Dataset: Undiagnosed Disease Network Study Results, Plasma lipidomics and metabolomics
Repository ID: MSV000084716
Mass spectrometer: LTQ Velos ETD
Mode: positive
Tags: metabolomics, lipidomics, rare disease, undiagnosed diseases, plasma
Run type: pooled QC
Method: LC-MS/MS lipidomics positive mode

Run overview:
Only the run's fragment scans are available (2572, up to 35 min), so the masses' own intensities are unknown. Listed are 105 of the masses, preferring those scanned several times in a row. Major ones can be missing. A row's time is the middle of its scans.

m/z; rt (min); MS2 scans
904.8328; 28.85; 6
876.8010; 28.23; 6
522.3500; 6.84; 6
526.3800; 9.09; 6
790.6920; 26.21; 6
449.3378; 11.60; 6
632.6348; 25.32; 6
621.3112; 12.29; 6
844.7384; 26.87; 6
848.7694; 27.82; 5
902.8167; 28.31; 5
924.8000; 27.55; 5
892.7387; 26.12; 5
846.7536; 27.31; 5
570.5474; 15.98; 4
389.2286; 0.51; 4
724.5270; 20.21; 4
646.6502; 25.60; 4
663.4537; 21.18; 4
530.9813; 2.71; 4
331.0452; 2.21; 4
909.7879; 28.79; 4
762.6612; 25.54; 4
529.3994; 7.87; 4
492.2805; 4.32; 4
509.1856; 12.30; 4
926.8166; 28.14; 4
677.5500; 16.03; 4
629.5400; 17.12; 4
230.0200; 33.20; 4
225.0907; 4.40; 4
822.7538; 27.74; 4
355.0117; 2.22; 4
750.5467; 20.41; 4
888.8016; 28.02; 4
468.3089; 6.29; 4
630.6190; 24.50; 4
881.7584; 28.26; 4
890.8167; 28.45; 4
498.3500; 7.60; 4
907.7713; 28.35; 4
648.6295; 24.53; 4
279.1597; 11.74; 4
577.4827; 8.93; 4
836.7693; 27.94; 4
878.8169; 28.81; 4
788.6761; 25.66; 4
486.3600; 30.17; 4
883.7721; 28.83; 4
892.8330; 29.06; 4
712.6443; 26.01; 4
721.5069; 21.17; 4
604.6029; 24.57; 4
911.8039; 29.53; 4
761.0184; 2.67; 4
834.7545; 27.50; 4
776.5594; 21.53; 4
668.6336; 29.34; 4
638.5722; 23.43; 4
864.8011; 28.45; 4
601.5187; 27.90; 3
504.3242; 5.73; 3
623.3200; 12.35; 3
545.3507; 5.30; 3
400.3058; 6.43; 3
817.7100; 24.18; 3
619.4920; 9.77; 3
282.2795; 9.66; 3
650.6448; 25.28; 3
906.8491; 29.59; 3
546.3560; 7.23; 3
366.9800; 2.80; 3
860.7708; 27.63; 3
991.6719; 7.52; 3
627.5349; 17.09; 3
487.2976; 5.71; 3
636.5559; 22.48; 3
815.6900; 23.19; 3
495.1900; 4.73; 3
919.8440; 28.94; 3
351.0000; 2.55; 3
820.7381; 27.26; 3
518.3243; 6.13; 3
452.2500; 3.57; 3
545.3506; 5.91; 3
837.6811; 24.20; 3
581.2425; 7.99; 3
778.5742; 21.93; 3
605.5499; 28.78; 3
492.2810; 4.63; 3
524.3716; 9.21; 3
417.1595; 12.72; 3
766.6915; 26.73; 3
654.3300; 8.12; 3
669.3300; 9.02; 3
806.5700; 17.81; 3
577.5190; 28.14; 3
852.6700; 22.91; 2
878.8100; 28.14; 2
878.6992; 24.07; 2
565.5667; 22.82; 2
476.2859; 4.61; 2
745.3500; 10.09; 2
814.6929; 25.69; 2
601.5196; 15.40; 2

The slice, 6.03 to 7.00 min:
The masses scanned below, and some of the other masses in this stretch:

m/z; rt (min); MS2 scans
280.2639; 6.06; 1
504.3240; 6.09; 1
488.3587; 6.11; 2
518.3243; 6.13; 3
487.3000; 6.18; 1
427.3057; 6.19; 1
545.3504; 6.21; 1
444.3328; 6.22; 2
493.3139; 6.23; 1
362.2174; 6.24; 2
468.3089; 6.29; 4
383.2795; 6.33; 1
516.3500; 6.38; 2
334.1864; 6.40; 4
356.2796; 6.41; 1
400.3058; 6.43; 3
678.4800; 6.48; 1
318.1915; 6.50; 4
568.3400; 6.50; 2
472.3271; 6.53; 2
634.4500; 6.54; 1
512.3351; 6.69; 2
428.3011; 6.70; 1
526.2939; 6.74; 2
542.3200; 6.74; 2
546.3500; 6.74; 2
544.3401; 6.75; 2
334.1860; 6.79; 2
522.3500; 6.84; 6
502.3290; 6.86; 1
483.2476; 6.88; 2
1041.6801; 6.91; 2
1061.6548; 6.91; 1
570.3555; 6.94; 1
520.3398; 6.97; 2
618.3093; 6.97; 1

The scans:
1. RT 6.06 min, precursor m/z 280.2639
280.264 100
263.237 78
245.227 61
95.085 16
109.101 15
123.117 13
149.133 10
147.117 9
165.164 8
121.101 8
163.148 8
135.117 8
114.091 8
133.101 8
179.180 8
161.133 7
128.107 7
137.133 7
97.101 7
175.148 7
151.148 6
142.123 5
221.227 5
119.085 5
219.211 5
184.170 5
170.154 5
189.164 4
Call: Likely the lipid FA 18:2 amide (C18H33NO, [M+H]+).
Annotated peaks:
  m/z 95.085 C7H11+
  m/z 97.101 C7H13+
  m/z 109.101 C8H13+
  m/z 114.091 C6H12NO+
  m/z 119.085 C9H11+
  m/z 121.101 C9H13+
  m/z 123.117 C9H15+
  m/z 128.107 C7H14NO+
  m/z 133.101 C10H13+
  m/z 135.117 C10H15+
  m/z 137.133 C10H17+
  m/z 142.123 C8H16NO+
  m/z 147.117 C11H15+
  m/z 149.133 C11H17+
  m/z 151.148 C11H19+
  m/z 163.148 C12H19+
  m/z 165.164 C12H21+
  m/z 170.154 C10H20NO+
  m/z 179.180 C13H23+
  m/z 184.170 C11H22NO+ loss of C7H12
  m/z 219.211 C16H27+ loss of C2H7NO
  m/z 221.227 C16H29+ loss of C2H5NO
  m/z 245.227 C18H29+ loss of H2O + NH3
  m/z 263.237 C18H31O+ loss of NH3
  m/z 280.264 C18H34NO+ precursor

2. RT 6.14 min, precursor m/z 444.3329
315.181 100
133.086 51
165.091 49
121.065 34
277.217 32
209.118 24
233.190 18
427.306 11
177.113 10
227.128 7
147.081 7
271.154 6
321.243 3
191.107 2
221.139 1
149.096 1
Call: [M+NH4]+ of C24H42O6, probably CC(C)(C)CC(C)(C)c1ccc(OCCOCCOCCOCCOCCO)cc1.
Possible structures for C24H42O6 [M+NH4]+ (probability):
  CC(C)(C)CC(C)(C)c1ccc(OCCOCCOCCOCCOCCO)cc1: 0.71
  CCCCCC(C)(C)c1ccc(OCCOCCOCCOCCOCCO)cc1: 0.04
  none of these: 0.25
Annotated peaks:
  m/z 121.065 C8H9O+
  m/z 147.081 C10H11O+
  m/z 165.091 C10H13O2+
  m/z 209.118 C12H17O3+
  m/z 227.128 C12H19O4+
  m/z 233.190 C16H25O+
  m/z 271.154 C14H23O5+
  m/z 315.181 C16H27O6+
  m/z 427.306 C24H43O6+ loss of NH3

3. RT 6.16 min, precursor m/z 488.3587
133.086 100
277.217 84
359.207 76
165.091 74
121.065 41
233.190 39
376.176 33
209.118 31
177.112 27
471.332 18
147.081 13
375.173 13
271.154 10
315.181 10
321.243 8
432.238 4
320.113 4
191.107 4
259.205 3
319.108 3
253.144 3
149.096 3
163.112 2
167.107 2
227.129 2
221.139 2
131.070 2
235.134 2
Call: [M+NH4]+ of C26H46O7, probably CC(C)(C)CC(C)(C)c1ccc(OCCOCCOCCOCCOCCOCCO)cc1. Likely class: Benzene and substituted derivatives.
Possible structures for C26H46O7 [M+NH4]+ (probability):
  CC(C)(C)CC(C)(C)c1ccc(OCCOCCOCCOCCOCCOCCO)cc1: 0.73
  none of these: 0.27
Annotated peaks:
  m/z 121.065 C8H9O+
  m/z 147.081 C10H11O+
  m/z 165.091 C10H13O2+
  m/z 191.107 C12H15O2+
  m/z 209.118 C12H17O3+
  m/z 233.190 C16H25O+
  m/z 271.154 C14H23O5+
  m/z 315.181 C16H27O6+
  m/z 359.207 C18H31O7+
  m/z 471.332 C26H47O7+ loss of NH3

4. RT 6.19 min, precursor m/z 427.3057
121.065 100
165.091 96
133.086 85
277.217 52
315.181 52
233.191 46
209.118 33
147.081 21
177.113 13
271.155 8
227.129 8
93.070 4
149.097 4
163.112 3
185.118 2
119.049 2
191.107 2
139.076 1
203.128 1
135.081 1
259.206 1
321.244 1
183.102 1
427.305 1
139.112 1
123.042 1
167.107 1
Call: Appears at about the same time as scan 2, and together they fit one molecule, C24H42O6, as [M+NH4]+ there and [M+H]+ here. [M+H]+ of C24H42O6; best candidate, uncertain: CC(C)(C)CC(C)(C)c1ccc(OCCOCCOCCOCCOCCO)cc1. Likely class: Benzene and substituted derivatives.
Possible structures for C24H42O6 [M+H]+ (probability):
  CC(C)(C)CC(C)(C)c1ccc(OCCOCCOCCOCCOCCO)cc1: 0.69
  CCCCCC(C)(C)c1ccc(OCCOCCOCCOCCOCCO)cc1: 0.04
  none of these: 0.27
Annotated peaks:
  m/z 93.070 C7H9+
  m/z 121.065 C8H9O+
  m/z 147.081 C10H11O+
  m/z 165.091 C10H13O2+
  m/z 209.118 C12H17O3+
  m/z 227.129 C12H19O4+
  m/z 233.191 C16H25O+
  m/z 271.155 C14H23O5+
  m/z 277.217 C18H29O2+
  m/z 315.181 C16H27O6+
  m/z 427.305 C24H43O6+ precursor

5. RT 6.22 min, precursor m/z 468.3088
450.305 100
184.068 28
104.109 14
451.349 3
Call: Ion formula C22H47NO7P+; adduct and structure open.

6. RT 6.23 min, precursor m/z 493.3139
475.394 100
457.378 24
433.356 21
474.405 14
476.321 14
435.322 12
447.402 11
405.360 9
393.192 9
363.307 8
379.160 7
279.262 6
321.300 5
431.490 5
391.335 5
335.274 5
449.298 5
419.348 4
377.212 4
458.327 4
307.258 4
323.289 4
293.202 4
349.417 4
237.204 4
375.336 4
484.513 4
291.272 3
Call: Ion formula C26H46NaO7+; adduct and structure open. Another ion of the same compound would help confirm this.

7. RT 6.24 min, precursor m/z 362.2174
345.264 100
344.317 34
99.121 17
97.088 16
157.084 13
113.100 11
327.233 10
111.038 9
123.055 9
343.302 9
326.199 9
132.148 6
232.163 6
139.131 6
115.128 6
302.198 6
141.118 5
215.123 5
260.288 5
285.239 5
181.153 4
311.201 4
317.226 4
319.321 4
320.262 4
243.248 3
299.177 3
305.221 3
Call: Ion formula C17H32NO7+; adduct and structure open. A better scan would help confirm this.

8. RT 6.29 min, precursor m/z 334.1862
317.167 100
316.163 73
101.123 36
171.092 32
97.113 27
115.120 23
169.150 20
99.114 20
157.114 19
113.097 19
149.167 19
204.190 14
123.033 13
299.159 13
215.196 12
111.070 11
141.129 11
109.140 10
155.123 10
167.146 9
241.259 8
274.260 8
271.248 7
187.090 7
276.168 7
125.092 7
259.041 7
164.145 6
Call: Ion formula C15H28NO7+; adduct and structure open. A better scan would help confirm this. Some main peaks are unassigned, so the spectrum may be mixed.

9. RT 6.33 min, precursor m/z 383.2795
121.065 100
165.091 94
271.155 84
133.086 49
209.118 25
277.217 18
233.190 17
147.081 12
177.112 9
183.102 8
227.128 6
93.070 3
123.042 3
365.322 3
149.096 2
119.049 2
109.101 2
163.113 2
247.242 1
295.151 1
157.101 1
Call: [M+H]+ of C22H38O5, probably Triton X-45(n=4), CC(C)(C)CC(C)(C)c1ccc(OCCOCCOCCOCCO)cc1. Likely class: Benzene and substituted derivatives.
Possible structures for C22H38O5 [M+H]+ (probability):
  Triton X-45(n=4), CC(C)(C)CC(C)(C)c1ccc(OCCOCCOCCOCCO)cc1: 0.75
  none of these: 0.25
Annotated peaks:
  m/z 121.065 C8H9O+
  m/z 147.081 C10H11O+
  m/z 165.091 C10H13O2+
  m/z 183.102 C10H15O3+
  m/z 209.118 C12H17O3+
  m/z 227.128 C12H19O4+
  m/z 233.190 C16H25O+
  m/z 271.155 C14H23O5+
  m/z 277.217 C18H29O2+

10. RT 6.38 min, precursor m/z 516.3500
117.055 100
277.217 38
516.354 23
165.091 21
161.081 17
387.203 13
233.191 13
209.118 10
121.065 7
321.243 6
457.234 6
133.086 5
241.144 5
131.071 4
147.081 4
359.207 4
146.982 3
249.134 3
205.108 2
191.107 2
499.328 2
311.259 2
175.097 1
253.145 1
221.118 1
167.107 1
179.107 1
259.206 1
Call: Fragments with one fitting formula: 133.086 C6H13O3+, 121.065 C8H9O+, 117.055 C5H9O3+. No formula scored well. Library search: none.

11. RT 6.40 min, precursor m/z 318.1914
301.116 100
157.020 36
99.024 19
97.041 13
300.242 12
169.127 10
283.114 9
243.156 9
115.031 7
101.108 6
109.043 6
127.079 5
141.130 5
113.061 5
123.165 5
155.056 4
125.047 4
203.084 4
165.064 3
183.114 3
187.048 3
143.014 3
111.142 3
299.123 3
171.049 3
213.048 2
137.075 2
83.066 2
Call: Ion formula C15H28NO6+; adduct and structure open. A better scan would help confirm this. Some main peaks are unassigned, so the spectrum may be mixed.

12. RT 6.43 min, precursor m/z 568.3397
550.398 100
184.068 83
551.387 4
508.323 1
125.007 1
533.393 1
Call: Ion formula C30H51NO7P+; adduct and structure open. A better scan would help confirm this. Some main peaks are unassigned, so the spectrum may be mixed.

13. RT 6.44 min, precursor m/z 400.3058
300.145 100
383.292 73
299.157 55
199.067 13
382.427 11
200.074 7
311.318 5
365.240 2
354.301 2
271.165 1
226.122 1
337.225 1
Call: Best ion formula, uncertain: C22H42NO5+. A better scan would help confirm this. Some main peaks are unassigned, so the spectrum may be mixed.

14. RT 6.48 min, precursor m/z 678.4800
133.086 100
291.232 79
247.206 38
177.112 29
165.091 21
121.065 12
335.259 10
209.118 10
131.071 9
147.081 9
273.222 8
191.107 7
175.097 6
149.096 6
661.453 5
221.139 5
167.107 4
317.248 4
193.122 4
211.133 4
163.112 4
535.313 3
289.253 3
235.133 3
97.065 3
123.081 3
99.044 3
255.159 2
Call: Tentatively CCCCCCCCCc1ccc(OCCOCCOCCOCCOCCOCCOCCOCCOCCOCCO)cc1 or a related isomer (C35H64O11, [M+NH4]+). Likely class: Phenol ethers.
Possible structures for C35H64O11 [M+NH4]+ (probability):
  CCCCCCCCCc1ccc(OCCOCCOCCOCCOCCOCCOCCOCCOCCOCCO)cc1: 0.34
  CC(C)CC(C)CC(C)c1ccc(OCCOCCOCCOCCOCCOCCOCCOCCOCCOCCO)cc1: 0.06
  CCC(C)CCC(CC)c1ccc(OCCOCCOCCOCCOCCOCCOCCOCCOCCOCCO)cc1: 0.06
  CCCCCCC(C)(C)c1ccc(OCCOCCOCCOCCOCCOCCOCCOCCOCCOCCO)cc1: 0.04
  CC(C)CCCCCCc1ccc(OCCOCCOCCOCCOCCOCCOCCOCCOCCOCCO)cc1: 0.03
  none of these: 0.47
Annotated peaks:
  m/z 121.065 C8H9O+
  m/z 131.071 C6H11O3+
  m/z 133.086 C6H13O3+
  m/z 147.081 C10H11O+
  m/z 149.096 C10H13O+
  m/z 165.091 C10H13O2+
  m/z 175.097 C8H15O4+
  m/z 177.112 C8H17O4+
  m/z 191.107 C12H15O2+
  m/z 209.118 C12H17O3+
  m/z 221.139 C10H21O5+
  m/z 247.206 C17H27O+
  m/z 273.222 C19H29O+
  m/z 291.232 C19H31O2+
  m/z 335.259 C21H35O3+
  m/z 661.453 C35H65O11+ loss of NH3

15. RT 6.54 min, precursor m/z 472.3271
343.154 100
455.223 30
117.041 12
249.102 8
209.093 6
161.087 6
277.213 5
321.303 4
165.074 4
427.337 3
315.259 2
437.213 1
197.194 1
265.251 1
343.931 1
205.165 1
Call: Ion formula C25H46NO7+; adduct and structure open. A better scan would help confirm this. Some main peaks are unassigned, so the spectrum may be mixed.

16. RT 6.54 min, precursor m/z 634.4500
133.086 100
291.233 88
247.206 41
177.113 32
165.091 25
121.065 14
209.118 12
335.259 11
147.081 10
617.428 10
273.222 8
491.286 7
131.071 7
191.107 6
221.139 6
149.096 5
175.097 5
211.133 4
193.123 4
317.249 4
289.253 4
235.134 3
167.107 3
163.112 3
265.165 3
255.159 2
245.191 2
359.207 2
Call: [M+NH4]+ of C33H60O10; best candidate, uncertain: Nonoxynol-9, CCCCCCCCCc1ccc(OCCOCCOCCOCCOCCOCCOCCOCCOCCO)cc1.
Possible structures for C33H60O10 [M+NH4]+ (probability):
  Nonoxynol-9, CCCCCCCCCc1ccc(OCCOCCOCCOCCOCCOCCOCCOCCOCCO)cc1: 0.52
  CCC(C)CCC(CC)c1ccc(OCCOCCOCCOCCOCCOCCOCCOCCOCCO)cc1: 0.07
  CCC(C)CC(C)(CC)c1ccc(OCCOCCOCCOCCOCCOCCOCCOCCOCCO)cc1: 0.06
  CCCCCCC(C)(C)c1ccc(OCCOCCOCCOCCOCCOCCOCCOCCOCCO)cc1: 0.05
  none of these: 0.30
Annotated peaks:
  m/z 121.065 C8H9O+
  m/z 131.071 C6H11O3+
  m/z 133.086 C6H13O3+
  m/z 147.081 C10H11O+
  m/z 149.096 C10H13O+
  m/z 165.091 C10H13O2+
  m/z 175.097 C8H15O4+
  m/z 177.113 C8H17O4+
  m/z 191.107 C12H15O2+
  m/z 209.118 C12H17O3+
  m/z 221.139 C10H21O5+
  m/z 247.206 C17H27O+
  m/z 273.222 C19H29O+
  m/z 291.233 C19H31O2+
  m/z 335.259 C21H35O3+
  m/z 491.286 C24H43O10+
  m/z 617.428 C33H61O10+ loss of NH3

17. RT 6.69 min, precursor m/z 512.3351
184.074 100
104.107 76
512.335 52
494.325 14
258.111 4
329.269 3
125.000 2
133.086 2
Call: A weak lead: LPC 16:0;O, C24H50NO8P, [M+H]+.
Annotated peaks:
  m/z 104.107 C5H14NO+
  m/z 184.074 C5H15NO4P+
  m/z 258.111 C8H21NO6P+
  m/z 494.325 C24H49NO7P+ loss of H2O
  m/z 512.335 C24H51NO8P+ precursor

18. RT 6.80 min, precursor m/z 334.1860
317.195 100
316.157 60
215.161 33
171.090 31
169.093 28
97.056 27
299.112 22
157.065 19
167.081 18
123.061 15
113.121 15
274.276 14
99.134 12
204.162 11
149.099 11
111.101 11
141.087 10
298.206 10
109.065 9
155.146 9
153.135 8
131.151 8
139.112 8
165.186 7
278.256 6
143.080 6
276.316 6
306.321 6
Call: Ion formula C15H28NO7+; adduct and structure open. A better scan would help confirm this.

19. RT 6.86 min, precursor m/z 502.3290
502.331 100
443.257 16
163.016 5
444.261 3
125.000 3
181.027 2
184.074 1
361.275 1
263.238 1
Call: Best ion formula, uncertain: C26H49NO6P+.
Annotated peaks:
  m/z 125.000 C2H6O4P+
  m/z 163.016 C5H8O4P+
  m/z 181.027 C5H10O5P+
  m/z 184.074 C5H15NO4P+
  m/z 361.275 C23H37O3+
  m/z 443.257 C23H40O6P+ loss of C3H9N
  m/z 502.331 C26H49NO6P+ precursor

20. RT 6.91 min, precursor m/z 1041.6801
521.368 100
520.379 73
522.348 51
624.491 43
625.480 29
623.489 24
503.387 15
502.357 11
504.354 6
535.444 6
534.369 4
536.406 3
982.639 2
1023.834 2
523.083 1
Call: Best ion formula, uncertain: C52H101N2O14P2+. The selected precursor is its M+2 isotope peak.

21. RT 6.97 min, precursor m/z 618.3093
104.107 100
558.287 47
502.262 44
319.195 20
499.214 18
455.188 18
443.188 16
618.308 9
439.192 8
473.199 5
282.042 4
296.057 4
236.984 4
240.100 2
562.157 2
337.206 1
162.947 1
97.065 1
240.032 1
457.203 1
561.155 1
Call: Losses from the precursor: C2H4O2 to 558.287. Fragments with one fitting formula: 104.107 C5H14NO+. Often a marker: 104.107 (choline); isomers are possible. Formula candidates: C33H48NO8S+ 0.12. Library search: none.

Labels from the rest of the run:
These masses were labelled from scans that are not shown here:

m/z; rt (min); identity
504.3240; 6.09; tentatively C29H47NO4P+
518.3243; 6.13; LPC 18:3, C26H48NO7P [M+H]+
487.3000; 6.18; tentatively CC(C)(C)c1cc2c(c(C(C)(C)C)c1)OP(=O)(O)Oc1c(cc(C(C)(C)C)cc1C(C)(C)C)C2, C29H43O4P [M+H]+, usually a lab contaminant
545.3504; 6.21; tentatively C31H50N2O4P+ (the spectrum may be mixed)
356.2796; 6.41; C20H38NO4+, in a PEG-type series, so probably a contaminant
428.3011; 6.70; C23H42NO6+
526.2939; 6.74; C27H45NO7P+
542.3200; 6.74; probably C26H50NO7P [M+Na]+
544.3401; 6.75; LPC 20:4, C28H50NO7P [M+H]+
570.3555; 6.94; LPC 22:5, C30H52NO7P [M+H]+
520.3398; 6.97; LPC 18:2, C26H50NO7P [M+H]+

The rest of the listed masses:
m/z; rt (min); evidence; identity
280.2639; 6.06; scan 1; likely FA 18:2 amide, C18H33NO [M+H]+
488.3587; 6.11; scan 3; likely CC(C)(C)CC(C)(C)c1ccc(OCCOCCOCCOCCOCCOCCO)cc1, C26H46O7 [M+NH4]+, usually a lab contaminant
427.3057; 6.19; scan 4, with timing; probably [M+H]+ of the molecule that gives 444.3328 (likely CC(C)(C)CC(C)(C)c1ccc(OCCOCCOCCOCCOCCO)cc1), usually a lab contaminant
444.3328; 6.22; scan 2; likely CC(C)(C)CC(C)(C)c1ccc(OCCOCCOCCOCCOCCO)cc1, C24H42O6 [M+NH4]+, usually a lab contaminant
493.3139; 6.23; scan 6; probably C26H46NaO7+
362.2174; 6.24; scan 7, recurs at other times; probably C17H32NO7+ (perhaps background, or a peak's tail)
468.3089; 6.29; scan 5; probably C22H47NO7P+
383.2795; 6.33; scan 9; likely Triton X-45(n=4), C22H38O5 [M+H]+, usually a lab contaminant
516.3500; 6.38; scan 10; no label
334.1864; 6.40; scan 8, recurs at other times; probably C15H28NO7+ (the spectrum may be mixed) (perhaps background, or a peak's tail)
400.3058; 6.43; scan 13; tentatively C22H42NO5+ (the spectrum may be mixed), in a PEG-type series, so probably a contaminant
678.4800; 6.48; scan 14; tentatively CCCCCCCCCc1ccc(OCCOCCOCCOCCOCCOCCOCCOCCOCCOCCO)cc1 or an isomer, C35H64O11 [M+NH4]+, usually a lab contaminant
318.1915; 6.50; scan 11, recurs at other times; probably C15H28NO6+ (the spectrum may be mixed) (perhaps background, or a peak's tail)
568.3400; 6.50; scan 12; probably C30H51NO7P+ (the spectrum may be mixed)
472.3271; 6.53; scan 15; probably C25H46NO7+ (the spectrum may be mixed)
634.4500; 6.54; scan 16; tentatively Nonoxynol-9, C33H60O10 [M+NH4]+, usually a lab contaminant
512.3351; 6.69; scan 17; tentatively LPC 16:0;O, C24H50NO8P [M+H]+
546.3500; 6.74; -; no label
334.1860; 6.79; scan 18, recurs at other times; probably C15H28NO7+ (perhaps background, or a peak's tail)
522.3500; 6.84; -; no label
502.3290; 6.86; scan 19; tentatively C26H49NO6P+
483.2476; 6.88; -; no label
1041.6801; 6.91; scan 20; perhaps an isotope peak of C52H101N2O14P2+
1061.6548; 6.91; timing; probably [2M+Na]+ of the molecule that gives 520.3398 (LPC 18:2)
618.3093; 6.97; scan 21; no label

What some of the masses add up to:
- At 6.22 min, 2 masses probably come from one molecule, likely CC(C)(C)CC(C)(C)c1ccc(OCCOCCOCCOCCOCCO)cc1 (C24H42O6), usually a lab contaminant: 444.3328 [M+NH4]+ and 427.3057 [M+H]+.
- At 6.97 min, 2 masses probably come from one molecule, LPC 18:2 (C26H50NO7P): 520.3398 [M+H]+ and 1061.6548 [2M+Na]+.